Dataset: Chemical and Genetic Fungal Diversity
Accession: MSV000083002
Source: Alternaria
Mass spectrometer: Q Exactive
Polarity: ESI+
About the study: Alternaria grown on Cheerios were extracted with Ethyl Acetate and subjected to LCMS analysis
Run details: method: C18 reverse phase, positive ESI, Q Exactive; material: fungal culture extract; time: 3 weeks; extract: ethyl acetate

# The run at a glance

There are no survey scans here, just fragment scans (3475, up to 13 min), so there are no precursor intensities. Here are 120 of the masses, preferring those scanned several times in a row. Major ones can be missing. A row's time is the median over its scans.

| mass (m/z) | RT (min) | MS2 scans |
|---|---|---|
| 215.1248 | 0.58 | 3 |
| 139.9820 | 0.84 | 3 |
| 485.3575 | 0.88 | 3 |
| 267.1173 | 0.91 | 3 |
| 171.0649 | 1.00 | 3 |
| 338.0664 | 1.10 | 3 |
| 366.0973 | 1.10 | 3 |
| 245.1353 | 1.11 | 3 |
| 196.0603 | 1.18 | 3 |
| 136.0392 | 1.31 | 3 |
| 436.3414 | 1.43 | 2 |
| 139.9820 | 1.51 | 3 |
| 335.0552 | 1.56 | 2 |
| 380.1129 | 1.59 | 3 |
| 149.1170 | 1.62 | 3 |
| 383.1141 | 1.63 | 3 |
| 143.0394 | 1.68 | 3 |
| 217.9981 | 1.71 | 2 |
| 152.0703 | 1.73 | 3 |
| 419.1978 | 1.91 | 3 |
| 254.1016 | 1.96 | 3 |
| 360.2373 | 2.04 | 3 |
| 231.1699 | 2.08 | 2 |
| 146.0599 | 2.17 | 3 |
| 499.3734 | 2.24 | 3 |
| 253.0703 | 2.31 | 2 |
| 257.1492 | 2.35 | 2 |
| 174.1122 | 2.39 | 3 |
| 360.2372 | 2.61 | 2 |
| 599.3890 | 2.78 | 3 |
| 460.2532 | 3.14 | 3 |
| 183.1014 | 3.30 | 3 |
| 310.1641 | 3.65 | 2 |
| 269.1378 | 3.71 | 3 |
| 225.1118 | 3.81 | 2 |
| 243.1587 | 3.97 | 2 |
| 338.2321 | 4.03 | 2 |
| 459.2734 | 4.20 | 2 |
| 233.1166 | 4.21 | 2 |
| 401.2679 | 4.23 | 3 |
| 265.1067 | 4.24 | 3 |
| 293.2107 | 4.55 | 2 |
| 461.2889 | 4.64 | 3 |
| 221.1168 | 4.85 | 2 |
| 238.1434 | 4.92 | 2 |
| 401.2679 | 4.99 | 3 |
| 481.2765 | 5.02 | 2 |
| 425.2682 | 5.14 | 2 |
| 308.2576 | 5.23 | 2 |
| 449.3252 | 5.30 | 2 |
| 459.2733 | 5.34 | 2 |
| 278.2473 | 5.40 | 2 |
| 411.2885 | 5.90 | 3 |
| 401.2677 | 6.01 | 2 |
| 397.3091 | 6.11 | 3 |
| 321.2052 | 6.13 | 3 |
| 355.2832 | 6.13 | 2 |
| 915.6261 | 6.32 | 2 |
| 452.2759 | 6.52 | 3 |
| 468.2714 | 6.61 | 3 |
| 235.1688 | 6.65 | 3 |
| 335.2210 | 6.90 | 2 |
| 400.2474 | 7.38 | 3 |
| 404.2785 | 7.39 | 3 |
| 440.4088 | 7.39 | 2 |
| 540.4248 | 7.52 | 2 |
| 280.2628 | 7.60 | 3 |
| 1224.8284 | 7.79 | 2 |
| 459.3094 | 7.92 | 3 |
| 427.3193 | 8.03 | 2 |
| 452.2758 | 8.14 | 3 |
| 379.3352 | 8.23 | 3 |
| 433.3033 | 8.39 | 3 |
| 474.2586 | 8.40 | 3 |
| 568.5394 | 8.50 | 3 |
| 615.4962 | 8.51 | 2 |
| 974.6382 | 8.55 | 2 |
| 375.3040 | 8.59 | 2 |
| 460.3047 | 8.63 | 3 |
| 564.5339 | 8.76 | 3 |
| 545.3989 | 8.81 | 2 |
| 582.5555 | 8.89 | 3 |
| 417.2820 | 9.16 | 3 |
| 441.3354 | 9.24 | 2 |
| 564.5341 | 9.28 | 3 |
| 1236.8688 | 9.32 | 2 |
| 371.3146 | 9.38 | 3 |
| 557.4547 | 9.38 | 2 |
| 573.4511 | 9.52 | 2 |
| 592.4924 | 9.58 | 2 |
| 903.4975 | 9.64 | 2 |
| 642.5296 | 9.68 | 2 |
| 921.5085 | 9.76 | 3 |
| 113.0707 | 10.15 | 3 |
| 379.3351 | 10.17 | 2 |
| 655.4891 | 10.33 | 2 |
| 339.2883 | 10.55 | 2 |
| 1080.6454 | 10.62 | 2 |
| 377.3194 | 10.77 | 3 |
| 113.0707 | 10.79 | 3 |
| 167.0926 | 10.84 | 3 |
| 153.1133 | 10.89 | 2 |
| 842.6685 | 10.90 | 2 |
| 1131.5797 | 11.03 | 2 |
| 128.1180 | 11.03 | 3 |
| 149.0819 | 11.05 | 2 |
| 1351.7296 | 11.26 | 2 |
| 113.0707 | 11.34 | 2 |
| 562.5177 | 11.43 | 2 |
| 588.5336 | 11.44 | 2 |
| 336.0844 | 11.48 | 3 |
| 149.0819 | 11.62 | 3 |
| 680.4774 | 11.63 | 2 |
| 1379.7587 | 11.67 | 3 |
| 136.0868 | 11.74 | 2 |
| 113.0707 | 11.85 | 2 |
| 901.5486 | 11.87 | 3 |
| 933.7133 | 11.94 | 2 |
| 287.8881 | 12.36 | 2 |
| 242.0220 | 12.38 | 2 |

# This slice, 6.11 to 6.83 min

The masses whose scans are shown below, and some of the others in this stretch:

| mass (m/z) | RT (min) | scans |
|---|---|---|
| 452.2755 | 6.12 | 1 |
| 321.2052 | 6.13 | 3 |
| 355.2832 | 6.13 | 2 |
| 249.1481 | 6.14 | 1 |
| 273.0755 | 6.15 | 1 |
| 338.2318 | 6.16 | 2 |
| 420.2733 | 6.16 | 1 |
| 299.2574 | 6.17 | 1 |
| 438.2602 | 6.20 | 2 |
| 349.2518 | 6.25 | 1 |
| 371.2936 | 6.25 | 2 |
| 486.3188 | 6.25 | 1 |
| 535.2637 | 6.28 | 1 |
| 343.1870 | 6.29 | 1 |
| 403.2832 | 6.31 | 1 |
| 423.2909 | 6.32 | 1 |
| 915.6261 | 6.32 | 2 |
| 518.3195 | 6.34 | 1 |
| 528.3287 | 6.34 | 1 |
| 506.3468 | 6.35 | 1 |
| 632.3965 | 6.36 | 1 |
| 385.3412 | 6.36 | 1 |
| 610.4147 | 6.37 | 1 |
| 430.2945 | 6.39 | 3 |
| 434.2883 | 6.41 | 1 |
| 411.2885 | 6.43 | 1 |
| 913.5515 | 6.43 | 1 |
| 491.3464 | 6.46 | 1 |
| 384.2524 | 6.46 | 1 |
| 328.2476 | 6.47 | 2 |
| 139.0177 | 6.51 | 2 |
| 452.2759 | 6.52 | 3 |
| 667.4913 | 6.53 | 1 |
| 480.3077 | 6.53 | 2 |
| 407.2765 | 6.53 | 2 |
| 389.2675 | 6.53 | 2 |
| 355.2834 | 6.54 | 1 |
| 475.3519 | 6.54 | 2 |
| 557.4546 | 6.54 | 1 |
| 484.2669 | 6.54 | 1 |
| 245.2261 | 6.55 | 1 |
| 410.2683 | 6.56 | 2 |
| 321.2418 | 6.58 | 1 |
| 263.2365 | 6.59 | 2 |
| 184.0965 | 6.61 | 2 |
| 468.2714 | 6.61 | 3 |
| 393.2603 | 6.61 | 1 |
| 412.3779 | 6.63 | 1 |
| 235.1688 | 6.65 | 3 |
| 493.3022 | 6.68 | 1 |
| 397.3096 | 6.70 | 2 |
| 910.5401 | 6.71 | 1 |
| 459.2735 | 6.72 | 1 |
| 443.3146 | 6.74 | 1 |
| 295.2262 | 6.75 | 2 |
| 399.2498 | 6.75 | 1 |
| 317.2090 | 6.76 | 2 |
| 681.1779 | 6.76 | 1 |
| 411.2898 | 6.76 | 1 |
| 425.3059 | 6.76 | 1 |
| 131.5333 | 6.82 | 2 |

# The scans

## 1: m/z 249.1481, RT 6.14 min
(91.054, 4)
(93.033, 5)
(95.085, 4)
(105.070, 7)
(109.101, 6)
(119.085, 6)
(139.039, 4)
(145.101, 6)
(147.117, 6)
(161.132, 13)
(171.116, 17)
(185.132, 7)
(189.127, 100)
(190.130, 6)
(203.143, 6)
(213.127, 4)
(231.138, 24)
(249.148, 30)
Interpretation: Level 3: related to the [M+H]+ ion of a known compound, CC1C(=O)OC2C1CCC1(C)C(=O)C(=O)C(O)C(C)C21, with -O2 (-31.9898 Da). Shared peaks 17, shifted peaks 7. Formula C15H20O3, [M+H]+. The link is tentative.
Peak formulas, by exact mass:
- 249.148 = C15H21O3+ (precursor)
- 231.138 = C15H19O2+ loss of H2O
- 213.127 = C15H17O+ loss of 2 H2O
- 203.143 = C14H19O+ loss of CH2O2
- 189.127 = C13H17O+ loss of C2H4O2
- 185.132 = C14H17+ loss of CH2O2 + H2O
- 171.116 = C13H15+ loss of C2H6O3
- 161.132 = C12H17+ loss of C3H4O3
- 147.117 = C11H15+ loss of C4H6O3
- 145.101 = C11H13+ loss of C4H8O3
- 119.085 = C9H11+ loss of C6H10O3
- 105.070 = C8H9+ loss of C7H12O3
- 91.054 = C7H7+ loss of C8H14O3

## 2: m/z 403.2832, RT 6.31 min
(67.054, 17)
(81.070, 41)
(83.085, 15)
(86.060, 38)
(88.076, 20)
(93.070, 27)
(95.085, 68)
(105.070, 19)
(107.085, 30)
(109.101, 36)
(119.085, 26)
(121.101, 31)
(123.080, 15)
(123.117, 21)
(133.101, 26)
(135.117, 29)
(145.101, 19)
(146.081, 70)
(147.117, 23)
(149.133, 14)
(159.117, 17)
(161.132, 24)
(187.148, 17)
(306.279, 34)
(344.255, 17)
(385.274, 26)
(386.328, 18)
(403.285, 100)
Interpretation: The ion is C25H39O4+. (p = 1.00).
Peak formulas, by exact mass:
- 403.285 = C25H39O4+ (precursor)
- 385.274 = C25H37O3+ loss of H2O
- 187.148 = C14H19+
- 161.132 = C12H17+
- 159.117 = C12H15+
- 149.133 = C11H17+
- 147.117 = C11H15+
- 145.101 = C11H13+
- 135.117 = C10H15+
- 133.101 = C10H13+
- 123.117 = C9H15+
- 123.080 = C8H11O+
- 119.085 = C9H11+
- 109.101 = C8H13+
- 107.085 = C8H11+
- 105.070 = C8H9+
- 95.085 = C7H11+
- 93.070 = C7H9+
- 83.085 = C6H11+
- 81.070 = C6H9+
- 67.054 = C5H7+

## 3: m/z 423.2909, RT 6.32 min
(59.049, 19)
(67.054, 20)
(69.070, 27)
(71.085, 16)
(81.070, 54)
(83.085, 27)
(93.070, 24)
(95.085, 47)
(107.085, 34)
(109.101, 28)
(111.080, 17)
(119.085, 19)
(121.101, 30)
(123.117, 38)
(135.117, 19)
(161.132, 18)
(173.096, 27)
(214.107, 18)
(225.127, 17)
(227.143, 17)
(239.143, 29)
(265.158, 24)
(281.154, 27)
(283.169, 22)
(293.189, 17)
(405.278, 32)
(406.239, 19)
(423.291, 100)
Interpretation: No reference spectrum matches. Formula: undetermined. By mass alone: 161.132 C12H17+, 135.117 C10H15+, 123.117 C9H15+, 119.085 C9H11+, 111.080 C7H11O+, 109.101 C8H13+, 107.085 C8H11+, 95.085 C7H11+, 93.070 C7H9+, 83.085 C6H11+, 81.070 C6H9+, 71.085 C5H11+, 69.070 C5H9+, 67.054 C5H7+, 59.049 C3H7O+.

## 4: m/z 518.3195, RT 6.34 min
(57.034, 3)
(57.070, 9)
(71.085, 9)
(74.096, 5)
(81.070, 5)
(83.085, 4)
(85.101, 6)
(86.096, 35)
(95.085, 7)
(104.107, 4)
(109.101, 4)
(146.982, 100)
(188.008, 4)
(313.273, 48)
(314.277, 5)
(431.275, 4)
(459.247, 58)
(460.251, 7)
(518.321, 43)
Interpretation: Likely the lipid LPC 16:0 (C24H50NO7P, [M+Na]+). (p = 0.72).
Peak formulas, by exact mass:
- 518.321 = C24H50NNaO7P+ (precursor)
- 459.247 = C21H41NaO7P+ loss of C3H9N
- 313.273 = C19H37O3+
- 146.982 = C2H5NaO4P+
- 95.085 = C7H11+
- 86.096 = C5H12N+
- 85.101 = C6H13+
- 83.085 = C6H11+
- 81.070 = C6H9+
- 74.096 = C4H12N+
- 71.085 = C5H11+
- 57.070 = C4H9+

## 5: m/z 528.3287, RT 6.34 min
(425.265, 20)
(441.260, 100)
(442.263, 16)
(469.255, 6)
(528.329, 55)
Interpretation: Tentative composition C31H46NO6+. A better scan would help confirm this.

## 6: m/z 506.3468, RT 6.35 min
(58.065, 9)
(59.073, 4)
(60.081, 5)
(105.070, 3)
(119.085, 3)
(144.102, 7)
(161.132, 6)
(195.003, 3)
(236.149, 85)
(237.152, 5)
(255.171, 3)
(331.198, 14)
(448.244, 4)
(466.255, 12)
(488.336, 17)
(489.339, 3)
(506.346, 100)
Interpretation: Lipid: LDGTS 19:5 (C29H47NO6, [M+H]+).
Peak formulas, by exact mass:
- 506.346 = C29H48NO6+ (precursor)
- 488.336 = C29H46NO5+ loss of H2O
- 236.149 = C10H22NO5+
- 161.132 = C12H17+
- 144.102 = C7H14NO2+
- 58.065 = C3H8N+

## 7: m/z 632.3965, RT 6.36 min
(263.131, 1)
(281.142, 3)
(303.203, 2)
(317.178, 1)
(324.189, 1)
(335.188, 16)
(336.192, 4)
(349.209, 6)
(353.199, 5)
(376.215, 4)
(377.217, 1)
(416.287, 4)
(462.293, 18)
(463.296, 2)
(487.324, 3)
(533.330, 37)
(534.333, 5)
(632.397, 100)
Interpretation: Tentative composition C31H55N5NaO7+. A better scan would help confirm this. (p = 0.60).
Peak formulas, by exact mass:
- 632.397 = C31H55N5NaO7+ (precursor)
- 533.330 = C26H46N4NaO6+ loss of C5H9NO
- 487.324 = C25H44N4NaO4+ loss of C6H11NO3
- 376.215 = C13H31N5NaO6+
- 349.209 = C17H30N2NaO4+
- 335.188 = C11H28N4NaO6+

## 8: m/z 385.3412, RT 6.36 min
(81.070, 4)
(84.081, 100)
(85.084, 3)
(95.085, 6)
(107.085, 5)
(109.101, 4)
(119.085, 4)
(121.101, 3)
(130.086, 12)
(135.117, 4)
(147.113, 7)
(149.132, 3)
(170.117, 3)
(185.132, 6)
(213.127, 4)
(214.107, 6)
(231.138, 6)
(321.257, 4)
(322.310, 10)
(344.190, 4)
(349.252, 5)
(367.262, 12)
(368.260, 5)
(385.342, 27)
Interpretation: C22H45N2O3+; most likely C22H44N2O3 as [M+H]+. No structure assigned. (p = 0.90). Class: Carboxylic acids and derivatives.
Ranked candidates for C22H44N2O3 [M+H]+:
- 2-amino-6-(hexadecanoylamino)hexanoic acid, CCCCCCCCCCCCCCCC(=O)NCCCCC(N)C(=O)O (0.18)
- Lys-C16:0, CCCCCCCCCCCCCCCC(=O)NC(CCCCN)C(=O)O (0.12)
- none of these (0.70)
Peak formulas, by exact mass:
- 385.342 = C22H45N2O3+ (precursor)
- 322.310 = C21H40NO+ loss of CH5NO2
- 185.132 = C14H17+
- 147.113 = C6H15N2O2+
- 135.117 = C10H15+
- 130.086 = C6H12NO2+
- 119.085 = C9H11+
- 109.101 = C8H13+
- 107.085 = C8H11+
- 95.085 = C7H11+
- 84.081 = C5H10N+

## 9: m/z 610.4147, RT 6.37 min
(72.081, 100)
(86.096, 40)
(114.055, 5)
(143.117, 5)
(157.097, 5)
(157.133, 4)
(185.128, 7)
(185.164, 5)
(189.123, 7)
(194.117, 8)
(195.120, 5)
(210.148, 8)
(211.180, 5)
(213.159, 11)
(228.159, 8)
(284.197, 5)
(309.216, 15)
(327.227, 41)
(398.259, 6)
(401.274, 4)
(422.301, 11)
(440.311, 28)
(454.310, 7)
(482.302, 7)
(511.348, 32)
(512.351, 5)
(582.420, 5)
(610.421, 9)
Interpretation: C31H56N5O7+; most likely C31H55N5O7 as [M+H]+. No structure assigned. (p = 0.98).
Ranked candidates for C31H55N5O7 [M+H]+:
- CCCCCCCC1CC(=O)NCC(=O)NC(C(C)C)C(=O)NC(CC(C)C)C(=O)NC(C)C(=O)NC(C(C)C)C(=O)O1 (0.13)
- none of these (0.87)
Peak formulas, by exact mass:
- 610.421 = C31H56N5O7+ (precursor)
- 582.420 = C30H56N5O6+ loss of CO
- 511.348 = C26H47N4O6+ loss of C5H9NO
- 440.311 = C23H42N3O5+ loss of C8H14N2O2
- 422.301 = C23H40N3O4+ loss of C8H16N2O3
- 401.274 = C19H37N4O5+
- 398.259 = C15H36N5O7+
- 327.227 = C17H31N2O4+
- 309.216 = C17H29N2O3+
- 284.197 = C14H26N3O3+
- 228.159 = C12H22NO3+
- 213.159 = C11H21N2O2+
- 211.180 = C12H23N2O+
- 210.148 = C12H20NO2+
- 194.117 = C11H16NO2+
- 189.123 = C8H17N2O3+
- 185.164 = C10H21N2O+
- 185.128 = C9H17N2O2+
- 157.097 = C7H13N2O2+
- 143.117 = C7H15N2O+
- 114.055 = C5H8NO2+
- 86.096 = C5H12N+
- 72.081 = C4H10N+

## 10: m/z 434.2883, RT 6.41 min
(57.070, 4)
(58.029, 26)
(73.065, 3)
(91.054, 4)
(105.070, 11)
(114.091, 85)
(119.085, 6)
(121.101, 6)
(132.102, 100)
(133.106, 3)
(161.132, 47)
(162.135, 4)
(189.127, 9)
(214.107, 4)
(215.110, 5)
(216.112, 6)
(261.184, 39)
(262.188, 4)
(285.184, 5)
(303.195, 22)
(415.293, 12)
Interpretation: Tentative composition C25H40NO5+. A better scan would help confirm this. (p = 0.79).
Peak formulas, by exact mass:
- 303.195 = C19H27O3+ loss of C6H13NO2
- 285.184 = C19H25O2+ loss of C6H15NO3
- 261.184 = C17H25O2+ loss of C8H15NO3
- 214.107 = C10H16NO4+
- 189.127 = C13H17O+
- 161.132 = C12H17+
- 119.085 = C9H11+
- 105.070 = C8H9+
- 91.054 = C7H7+
- 57.070 = C4H9+

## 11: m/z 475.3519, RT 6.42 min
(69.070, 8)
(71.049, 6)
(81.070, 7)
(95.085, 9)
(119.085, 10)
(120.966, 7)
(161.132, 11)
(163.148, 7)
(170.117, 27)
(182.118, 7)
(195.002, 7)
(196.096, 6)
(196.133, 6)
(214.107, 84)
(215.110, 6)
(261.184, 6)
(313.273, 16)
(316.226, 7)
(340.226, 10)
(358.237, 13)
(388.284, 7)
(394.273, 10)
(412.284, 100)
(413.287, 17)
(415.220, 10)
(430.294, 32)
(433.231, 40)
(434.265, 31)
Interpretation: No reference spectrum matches. Formula: undetermined. Neutral losses: C2H7N to 430.294. By mass alone: 170.117 C9H16NO2+, 163.148 C12H19+, 161.132 C12H17+, 119.085 C9H11+, 95.085 C7H11+, 81.070 C6H9+, 71.049 C4H7O+, 69.070 C5H9+.

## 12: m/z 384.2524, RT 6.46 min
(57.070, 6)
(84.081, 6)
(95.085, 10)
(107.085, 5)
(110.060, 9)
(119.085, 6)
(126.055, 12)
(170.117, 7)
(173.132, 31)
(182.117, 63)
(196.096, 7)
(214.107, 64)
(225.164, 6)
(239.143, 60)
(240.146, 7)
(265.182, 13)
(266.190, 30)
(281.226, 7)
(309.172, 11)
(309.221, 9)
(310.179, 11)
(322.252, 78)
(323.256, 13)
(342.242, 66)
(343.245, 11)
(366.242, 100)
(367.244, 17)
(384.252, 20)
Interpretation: Tentative composition C24H34NO3+. (p = 0.81).
Peak formulas, by exact mass:
- 384.252 = C24H34NO3+ (precursor)
- 366.242 = C24H32NO2+ loss of H2O
- 342.242 = C22H32NO2+ loss of C2H2O
- 322.252 = C23H32N+ loss of CH2O3
- 310.179 = C20H24NO2+ loss of C4H10O
- 309.221 = C22H29O+ loss of C2H5NO2
- 309.172 = C20H23NO2+•
- 281.226 = C21H29+ loss of C3H5NO3
- 266.190 = C19H24N+ loss of C5H10O3
- 265.182 = C19H23N+•
- 239.143 = C17H19O+ loss of C7H15NO2
- 225.164 = C17H21+ loss of C7H13NO3
- 196.096 = C10H14NO3+ loss of C14H20
- 182.117 = C10H16NO2+
- 173.132 = C13H17+
- 170.117 = C9H16NO2+
- 126.055 = C6H8NO2+
- 119.085 = C9H11+
- 110.060 = C6H8NO+
- 107.085 = C8H11+
- 95.085 = C7H11+
- 84.081 = C5H10N+
- 57.070 = C4H9+

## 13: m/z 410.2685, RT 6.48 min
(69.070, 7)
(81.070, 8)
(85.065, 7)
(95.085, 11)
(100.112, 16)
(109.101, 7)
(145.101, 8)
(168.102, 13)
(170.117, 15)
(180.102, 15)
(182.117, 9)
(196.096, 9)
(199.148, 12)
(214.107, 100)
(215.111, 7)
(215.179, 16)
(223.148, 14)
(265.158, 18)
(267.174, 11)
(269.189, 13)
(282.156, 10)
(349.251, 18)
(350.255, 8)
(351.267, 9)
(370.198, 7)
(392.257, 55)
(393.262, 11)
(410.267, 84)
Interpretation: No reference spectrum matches. Formula: undetermined. Neutral losses: H2O to 392.257. By mass alone: 170.117 C9H16NO2+, 145.101 C11H13+, 109.101 C8H13+, 100.112 C6H14N+, 95.085 C7H11+, 85.065 C5H9O+, 81.070 C6H9+, 69.070 C5H9+.

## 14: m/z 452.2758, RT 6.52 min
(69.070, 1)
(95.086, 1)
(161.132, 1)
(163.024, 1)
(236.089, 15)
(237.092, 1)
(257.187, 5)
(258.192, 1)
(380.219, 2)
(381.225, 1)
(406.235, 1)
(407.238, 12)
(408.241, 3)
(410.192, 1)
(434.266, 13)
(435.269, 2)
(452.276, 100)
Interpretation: Tentatively Antibiotic PF 1052, CCC(C)C1C(=O)C(=C(O)C2C3C(C)CC(C)CC3C=CC2C2(C)OC2C)C(=O)N1C or a related isomer (C26H39NO4, [M+Na]+). (p = 0.53). Class: Pyrrolidines.
Peak formulas, by exact mass:
- 452.276 = C26H39NNaO4+ (precursor)
- 434.266 = C26H37NNaO3+ loss of H2O
- 406.235 = C24H33NNaO3+ loss of C2H6O
- 380.219 = C22H31NNaO3+ loss of C4H8O
- 257.187 = C16H26NaO+ loss of C10H13NO3
- 236.089 = C10H15NNaO4+
- 95.086 = C7H11+

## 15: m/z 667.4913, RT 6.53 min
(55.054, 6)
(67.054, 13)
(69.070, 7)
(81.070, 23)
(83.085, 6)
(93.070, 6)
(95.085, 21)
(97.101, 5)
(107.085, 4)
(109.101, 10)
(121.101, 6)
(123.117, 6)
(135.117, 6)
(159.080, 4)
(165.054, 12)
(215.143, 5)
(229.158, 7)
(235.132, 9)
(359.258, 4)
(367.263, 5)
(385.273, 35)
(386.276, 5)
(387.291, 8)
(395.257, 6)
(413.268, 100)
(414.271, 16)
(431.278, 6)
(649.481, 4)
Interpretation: C42H67O6+ fits the precursor's mass; [M+H]+ of C42H66O6. Structure not assigned.
Peak formulas, by exact mass:
- 431.278 = C26H39O5+
- 413.268 = C26H37O4+
- 395.257 = C26H35O3+
- 385.273 = C25H37O3+
- 367.263 = C25H35O2+
- 359.258 = C23H35O3+
- 235.132 = C14H19O3+
- 229.158 = C16H21O+
- 215.143 = C15H19O+
- 165.054 = C9H9O3+
- 135.117 = C10H15+
- 123.117 = C9H15+
- 109.101 = C8H13+
- 107.085 = C8H11+
- 97.101 = C7H13+
- 95.085 = C7H11+
- 93.070 = C7H9+
- 83.085 = C6H11+
- 81.070 = C6H9+
- 69.070 = C5H9+
- 67.054 = C5H7+
- 55.054 = C4H7+

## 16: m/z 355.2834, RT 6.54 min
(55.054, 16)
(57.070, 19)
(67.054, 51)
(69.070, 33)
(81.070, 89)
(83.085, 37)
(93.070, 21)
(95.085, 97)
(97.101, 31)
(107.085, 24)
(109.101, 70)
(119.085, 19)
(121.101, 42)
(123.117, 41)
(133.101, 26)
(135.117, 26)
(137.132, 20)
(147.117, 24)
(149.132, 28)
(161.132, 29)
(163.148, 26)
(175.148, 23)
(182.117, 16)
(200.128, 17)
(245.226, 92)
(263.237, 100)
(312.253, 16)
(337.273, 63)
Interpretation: C21H39O4+; most likely C21H38O4 as [M+H]+. No structure assigned. (p = 0.97).
Peak formulas, by exact mass:
- 337.273 = C21H37O3+ loss of H2O
- 263.237 = C18H31O+ loss of C3H8O3
- 245.226 = C18H29+
- 175.148 = C13H19+
- 163.148 = C12H19+ loss of C9H20O4
- 161.132 = C12H17+
- 149.132 = C11H17+
- 147.117 = C11H15+
- 137.132 = C10H17+
- 135.117 = C10H15+
- 133.101 = C10H13+
- 123.117 = C9H15+
- 119.085 = C9H11+
- 109.101 = C8H13+
- 107.085 = C8H11+
- 97.101 = C7H13+
- 95.085 = C7H11+
- 93.070 = C7H9+
- 83.085 = C6H11+
- 81.070 = C6H9+
- 69.070 = C5H9+
- 67.054 = C5H7+
- 57.070 = C4H9+
- 55.054 = C4H7+

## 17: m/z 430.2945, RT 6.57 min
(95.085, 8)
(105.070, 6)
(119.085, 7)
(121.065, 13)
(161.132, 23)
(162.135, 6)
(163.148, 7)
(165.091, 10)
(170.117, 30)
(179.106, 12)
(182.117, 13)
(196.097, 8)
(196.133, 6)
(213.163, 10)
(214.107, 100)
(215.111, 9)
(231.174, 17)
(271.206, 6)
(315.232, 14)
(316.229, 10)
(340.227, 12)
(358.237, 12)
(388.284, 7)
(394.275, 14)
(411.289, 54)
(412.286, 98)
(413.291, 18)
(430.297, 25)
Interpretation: [M+H]+ of C26H39NO4; best candidate, uncertain: CCC(C)c1c(O)c(C(=O)C2C3C(C)CC(C)CC3C=CC2C2(C)OC2C)c(O)n1C. (p = 0.54).
Ranked candidates for C26H39NO4 [M+H]+:
- CCC(C)c1c(O)c(C(=O)C2C3C(C)CC(C)CC3C=CC2C2(C)OC2C)c(O)n1C (0.54)
- C=C(C(C)O)C1C=CC2CC(C)CC(C)C2C1C(O)=C1C(=O)C(C(C)CC)N(C)C1=O (0.06)
- CC1=CC2CC(C)CC(C)C2C(C(=O)C2=C(O)C(C(C)C)N(C)C2=O)C1C1(C)OC1C (0.05)
- CC(C)CC1C(=O)C(=C(O)C2C3C(C)CC(C)CC3C=CC2C2(C)OC2C)C(=O)N1C (0.03)
- none of these (0.32)
Peak formulas, by exact mass:
- 430.297 = C26H40NO4+ (precursor)
- 394.275 = C26H36NO2+ loss of 2 H2O
- 388.284 = C24H38NO3+ loss of C2H2O
- 358.237 = C22H32NO3+ loss of C4H8O
- 340.227 = C22H30NO2+ loss of C4H10O2
- 315.232 = C21H31O2+ loss of C5H9NO2
- 271.206 = C19H27O+ loss of C7H13NO3
- 231.174 = C16H23O+ loss of C10H17NO3
- 214.107 = C10H16NO4+
- 213.163 = C16H21+
- 196.133 = C11H18NO2+
- 196.097 = C10H14NO3+
- 182.117 = C10H16NO2+
- 179.106 = C11H15O2+
- 170.117 = C9H16NO2+
- 165.091 = C10H13O2+
- 163.148 = C12H19+
- 161.132 = C12H17+
- 121.065 = C8H9O+
- 119.085 = C9H11+
- 105.070 = C8H9+
- 95.085 = C7H11+

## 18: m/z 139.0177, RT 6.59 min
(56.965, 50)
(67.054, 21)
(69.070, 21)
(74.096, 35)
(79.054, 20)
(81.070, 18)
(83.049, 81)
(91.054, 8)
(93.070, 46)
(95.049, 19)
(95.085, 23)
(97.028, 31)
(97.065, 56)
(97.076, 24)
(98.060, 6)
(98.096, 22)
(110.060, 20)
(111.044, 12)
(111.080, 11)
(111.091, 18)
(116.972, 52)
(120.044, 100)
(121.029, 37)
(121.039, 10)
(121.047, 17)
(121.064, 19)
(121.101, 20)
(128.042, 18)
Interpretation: Reads as calcium adduct ion (CaC4H7N2O+). A better scan would help confirm this. (p = 0.77)

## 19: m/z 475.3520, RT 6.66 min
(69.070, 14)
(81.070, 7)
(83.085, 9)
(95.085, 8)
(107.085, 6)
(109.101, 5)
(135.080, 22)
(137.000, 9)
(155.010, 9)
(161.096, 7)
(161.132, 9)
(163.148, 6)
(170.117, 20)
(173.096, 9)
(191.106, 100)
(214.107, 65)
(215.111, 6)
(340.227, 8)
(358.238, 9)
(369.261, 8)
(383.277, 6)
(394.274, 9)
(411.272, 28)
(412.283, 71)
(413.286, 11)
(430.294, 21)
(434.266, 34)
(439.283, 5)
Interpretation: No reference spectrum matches. Tentative formulas, best first: C28H47N2O4+, score 0.61. Top candidate: [M+H]+ of C28H46N2O4. If C28H47N2O4+: peaks explained: 430.294 C26H40NO4+, 412.283 C26H38NO3+, 394.274 C26H36NO2+, 358.238 C22H32NO3+, 214.107 C10H16NO4+, 191.106 C12H15O2+, 173.096 C12H13O+, 170.117 C9H16NO2+, 163.148 C12H19+, 161.132 C12H17+, 161.096 C11H13O+, 135.080 C9H11O+, 109.101 C8H13+, 107.085 C8H11+, 95.085 C7H11+, 83.085 C6H11+, 81.070 C6H9+, 69.070 C5H9+. Neutral losses: C2H7N to 430.294.

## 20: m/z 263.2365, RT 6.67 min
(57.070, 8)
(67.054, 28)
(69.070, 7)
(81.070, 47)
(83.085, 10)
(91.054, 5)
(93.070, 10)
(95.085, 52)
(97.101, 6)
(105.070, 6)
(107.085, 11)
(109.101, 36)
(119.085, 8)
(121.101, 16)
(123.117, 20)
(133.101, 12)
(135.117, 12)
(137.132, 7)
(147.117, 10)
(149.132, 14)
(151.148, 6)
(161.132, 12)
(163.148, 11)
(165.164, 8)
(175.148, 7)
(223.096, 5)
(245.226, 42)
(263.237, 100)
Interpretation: The ion is C18H31O+. (p = 1.00).
Peak formulas, by exact mass:
- 263.237 = C18H31O+ (precursor)
- 245.226 = C18H29+ loss of H2O
- 175.148 = C13H19+ loss of C5H12O
- 165.164 = C12H21+ loss of C6H10O
- 163.148 = C12H19+ loss of C6H12O
- 161.132 = C12H17+ loss of C6H14O
- 151.148 = C11H19+ loss of C7H12O
- 149.132 = C11H17+ loss of C7H14O
- 147.117 = C11H15+ loss of C7H16O
- 137.132 = C10H17+ loss of C8H14O
- 135.117 = C10H15+ loss of C8H16O
- 133.101 = C10H13+ loss of C8H18O
- 123.117 = C9H15+ loss of C9H16O
- 119.085 = C9H11+ loss of C9H20O
- 109.101 = C8H13+ loss of C10H18O
- 107.085 = C8H11+ loss of C10H20O
- 105.070 = C8H9+ loss of C10H22O
- 97.101 = C7H13+ loss of C11H18O
- 95.085 = C7H11+ loss of C11H20O
- 93.070 = C7H9+ loss of C11H22O
- 91.054 = C7H7+ loss of C11H24O
- 83.085 = C6H11+ loss of C12H20O
- 81.070 = C6H9+ loss of C12H22O
- 69.070 = C5H9+ loss of C13H22O
- 67.054 = C5H7+ loss of C13H24O
- 57.070 = C4H9+

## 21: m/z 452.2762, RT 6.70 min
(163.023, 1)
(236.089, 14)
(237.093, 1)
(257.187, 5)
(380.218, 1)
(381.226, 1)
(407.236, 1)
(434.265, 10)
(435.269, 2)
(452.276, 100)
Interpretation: Tentatively Antibiotic PF 1052, CCC(C)C1C(=O)C(=C(O)C2C3C(C)CC(C)CC3C=CC2C2(C)OC2C)C(=O)N1C or a related isomer (C26H39NO4, [M+Na]+). (p = 0.54).
Peak formulas, by exact mass:
- 452.276 = C26H39NNaO4+ (precursor)
- 434.265 = C26H37NNaO3+ loss of H2O
- 380.218 = C22H31NNaO3+ loss of C4H8O
- 257.187 = C16H26NaO+ loss of C10H13NO3
- 236.089 = C10H15NNaO4+

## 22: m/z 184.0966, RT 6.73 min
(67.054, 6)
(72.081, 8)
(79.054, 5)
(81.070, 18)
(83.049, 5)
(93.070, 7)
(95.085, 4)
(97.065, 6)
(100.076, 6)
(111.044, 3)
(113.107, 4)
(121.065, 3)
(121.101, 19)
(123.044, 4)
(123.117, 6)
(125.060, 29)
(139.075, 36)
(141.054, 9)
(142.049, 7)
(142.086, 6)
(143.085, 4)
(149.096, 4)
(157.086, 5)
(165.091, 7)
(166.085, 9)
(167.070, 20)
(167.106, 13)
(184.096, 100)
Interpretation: C9H14NO3+; most likely C9H13NO3 as [M+H]+. No structure assigned. (p = 0.92).
Ranked candidates for C9H13NO3 [M+H]+:
- 3-Aipta, CC(=O)C1=C(O)C(C(C)C)NC1=O (0.20)
- none of these (0.80)
Peak formulas, by exact mass:
- 184.096 = C9H14NO3+ (precursor)
- 167.070 = C9H11O3+ loss of NH3
- 166.085 = C9H12NO2+ loss of H2O
- 157.086 = C8H13O3+ loss of HCN
- 142.086 = C7H12NO2+ loss of C2H2O
- 142.049 = C6H8NO3+ loss of C3H6
- 141.054 = C7H9O3+ loss of C2H5N
- 139.075 = C8H11O2+ loss of CH3NO
- 125.060 = C7H9O2+ loss of C2H5NO
- 123.044 = C7H7O2+ loss of C2H7NO
- 121.065 = C8H9O+ loss of CH5NO2
- 111.044 = C6H7O2+ loss of C3H7NO
- 100.076 = C5H10NO+ loss of C4H4O2
- 97.065 = C6H9O+ loss of C3H5NO2
- 95.085 = C7H11+ loss of C2H3NO3
- 93.070 = C7H9+ loss of C2H5NO3
- 83.049 = C5H7O+ loss of C4H7NO2
- 81.070 = C6H9+ loss of C3H5NO3
- 79.054 = C6H7+ loss of C3H7NO3
- 72.081 = C4H10N+ loss of C5H4O3
- 67.054 = C5H7+ loss of C4H7NO3

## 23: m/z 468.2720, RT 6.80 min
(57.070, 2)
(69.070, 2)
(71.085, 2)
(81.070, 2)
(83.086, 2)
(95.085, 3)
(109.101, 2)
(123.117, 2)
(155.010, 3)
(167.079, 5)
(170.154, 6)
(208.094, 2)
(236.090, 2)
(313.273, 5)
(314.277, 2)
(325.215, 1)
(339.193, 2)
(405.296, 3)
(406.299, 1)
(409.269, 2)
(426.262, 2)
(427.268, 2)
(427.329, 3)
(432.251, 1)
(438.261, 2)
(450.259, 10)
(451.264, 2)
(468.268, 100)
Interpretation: C26H39NNaO5+; most likely C26H39NO5 as [M+Na]+. No structure assigned. A better scan would help confirm this. (p = 0.79).
Peak formulas, by exact mass:
- 468.268 = C26H39NNaO5+ (precursor)
- 450.259 = C26H37NNaO4+ loss of H2O
- 438.261 = C25H37NNaO4+ loss of CH2O
- 427.268 = C24H38NNaO4+•
- 339.193 = C20H28NaO3+ loss of C6H11NO2
- 325.215 = C22H29O2+ loss of C4H10NNaO3
- 236.090 = C10H15NNaO4+
- 208.094 = C9H15NNaO3+
- 170.154 = C10H20NO+
- 123.117 = C9H15+
- 109.101 = C8H13+
- 95.085 = C7H11+
- 83.086 = C6H11+
- 81.070 = C6H9+
- 71.085 = C5H11+
- 69.070 = C5H9+
- 57.070 = C4H9+

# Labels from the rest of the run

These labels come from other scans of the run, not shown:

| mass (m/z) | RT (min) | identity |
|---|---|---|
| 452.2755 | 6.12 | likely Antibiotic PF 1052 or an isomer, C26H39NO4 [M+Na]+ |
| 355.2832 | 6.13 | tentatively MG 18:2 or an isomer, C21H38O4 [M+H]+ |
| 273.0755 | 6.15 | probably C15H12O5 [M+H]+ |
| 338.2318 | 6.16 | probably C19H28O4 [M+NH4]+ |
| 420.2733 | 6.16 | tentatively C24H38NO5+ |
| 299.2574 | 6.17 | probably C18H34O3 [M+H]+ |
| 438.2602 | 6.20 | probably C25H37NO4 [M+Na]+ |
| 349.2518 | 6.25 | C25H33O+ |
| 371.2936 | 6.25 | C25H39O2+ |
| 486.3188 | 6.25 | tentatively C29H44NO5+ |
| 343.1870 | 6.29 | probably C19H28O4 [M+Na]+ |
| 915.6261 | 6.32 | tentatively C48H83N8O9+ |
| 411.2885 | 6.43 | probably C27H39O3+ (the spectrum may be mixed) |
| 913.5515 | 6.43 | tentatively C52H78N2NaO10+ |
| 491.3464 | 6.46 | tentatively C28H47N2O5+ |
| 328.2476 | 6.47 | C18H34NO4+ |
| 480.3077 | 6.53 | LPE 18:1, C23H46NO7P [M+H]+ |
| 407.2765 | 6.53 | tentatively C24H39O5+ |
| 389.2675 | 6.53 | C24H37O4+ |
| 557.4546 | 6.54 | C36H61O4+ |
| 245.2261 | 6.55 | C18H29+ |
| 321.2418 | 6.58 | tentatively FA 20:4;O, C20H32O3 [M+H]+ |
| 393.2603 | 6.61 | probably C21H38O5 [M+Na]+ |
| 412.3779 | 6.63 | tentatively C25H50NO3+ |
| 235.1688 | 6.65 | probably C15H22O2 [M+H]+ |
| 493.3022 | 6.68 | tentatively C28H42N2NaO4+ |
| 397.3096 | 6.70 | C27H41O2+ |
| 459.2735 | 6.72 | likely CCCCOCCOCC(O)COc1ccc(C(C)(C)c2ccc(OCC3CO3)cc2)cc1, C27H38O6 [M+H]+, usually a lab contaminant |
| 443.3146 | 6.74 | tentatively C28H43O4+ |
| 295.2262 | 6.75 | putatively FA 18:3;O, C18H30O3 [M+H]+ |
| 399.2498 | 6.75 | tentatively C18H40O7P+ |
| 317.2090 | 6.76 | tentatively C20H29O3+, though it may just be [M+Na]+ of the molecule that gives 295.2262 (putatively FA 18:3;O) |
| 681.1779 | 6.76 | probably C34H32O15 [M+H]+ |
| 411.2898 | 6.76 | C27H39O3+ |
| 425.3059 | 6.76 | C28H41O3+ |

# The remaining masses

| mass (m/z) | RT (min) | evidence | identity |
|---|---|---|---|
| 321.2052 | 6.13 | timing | probably [M+H]+ of the molecule that gives 338.2318 (C19H28O4) |
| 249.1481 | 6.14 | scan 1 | probably C15H20O3 [M+H]+ |
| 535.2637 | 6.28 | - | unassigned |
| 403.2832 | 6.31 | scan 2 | C25H39O4+ |
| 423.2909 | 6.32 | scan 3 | unassigned |
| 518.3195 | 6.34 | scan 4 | likely LPC 16:0, C24H50NO7P [M+Na]+ |
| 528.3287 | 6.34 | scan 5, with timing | tentatively C31H46NO6+, though it may just be [M+Na]+ of the molecule that gives 506.3468 (LDGTS 19:5) |
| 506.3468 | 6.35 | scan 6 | LDGTS 19:5, C29H47NO6 [M+H]+ |
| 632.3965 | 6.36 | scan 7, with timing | probably [M+Na]+ of the molecule that gives 610.4147 (C31H55N5O7) |
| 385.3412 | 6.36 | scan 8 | probably C22H44N2O3 [M+H]+ |
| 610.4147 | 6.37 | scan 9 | probably C31H55N5O7 [M+H]+ |
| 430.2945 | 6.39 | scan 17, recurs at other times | tentatively CCC(C)c1c(O)c(C(=O)C2C3C(C)CC(C)CC3C=CC2C2(C)OC2C)c(O)n1C, C26H39NO4 [M+H]+ (perhaps background, or a peak's tail) |
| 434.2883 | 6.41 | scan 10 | tentatively C25H40NO5+ |
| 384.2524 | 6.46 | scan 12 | tentatively C24H34NO3+ |
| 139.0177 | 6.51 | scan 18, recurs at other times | probably a calcium adduct ion (perhaps background, or a peak's tail) |
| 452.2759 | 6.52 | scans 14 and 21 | tentatively Antibiotic PF 1052 or an isomer, C26H39NO4 [M+Na]+ |
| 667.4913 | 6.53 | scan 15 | probably C42H66O6 [M+H]+ |
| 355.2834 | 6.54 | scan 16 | probably C21H38O4 [M+H]+ |
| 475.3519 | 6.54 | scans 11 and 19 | unassigned |
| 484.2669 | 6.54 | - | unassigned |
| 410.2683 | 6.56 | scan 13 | unassigned |
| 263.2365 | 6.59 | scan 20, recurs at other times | C18H31O+ (perhaps background, or a peak's tail) |
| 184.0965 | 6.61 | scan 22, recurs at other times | probably C9H13NO3 [M+H]+ (perhaps background, or a peak's tail) |
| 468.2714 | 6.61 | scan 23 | probably C26H39NO5 [M+Na]+ |
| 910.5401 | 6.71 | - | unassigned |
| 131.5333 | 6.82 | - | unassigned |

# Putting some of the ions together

- At 6.16 min, 2 masses probably come from one molecule, C19H28O4: 338.2318 [M+NH4]+ and 321.2052 [M+H]+.
- At 6.37 min, 2 masses probably come from one molecule, C31H55N5O7: 610.4147 [M+H]+ and 632.3965 [M+Na]+.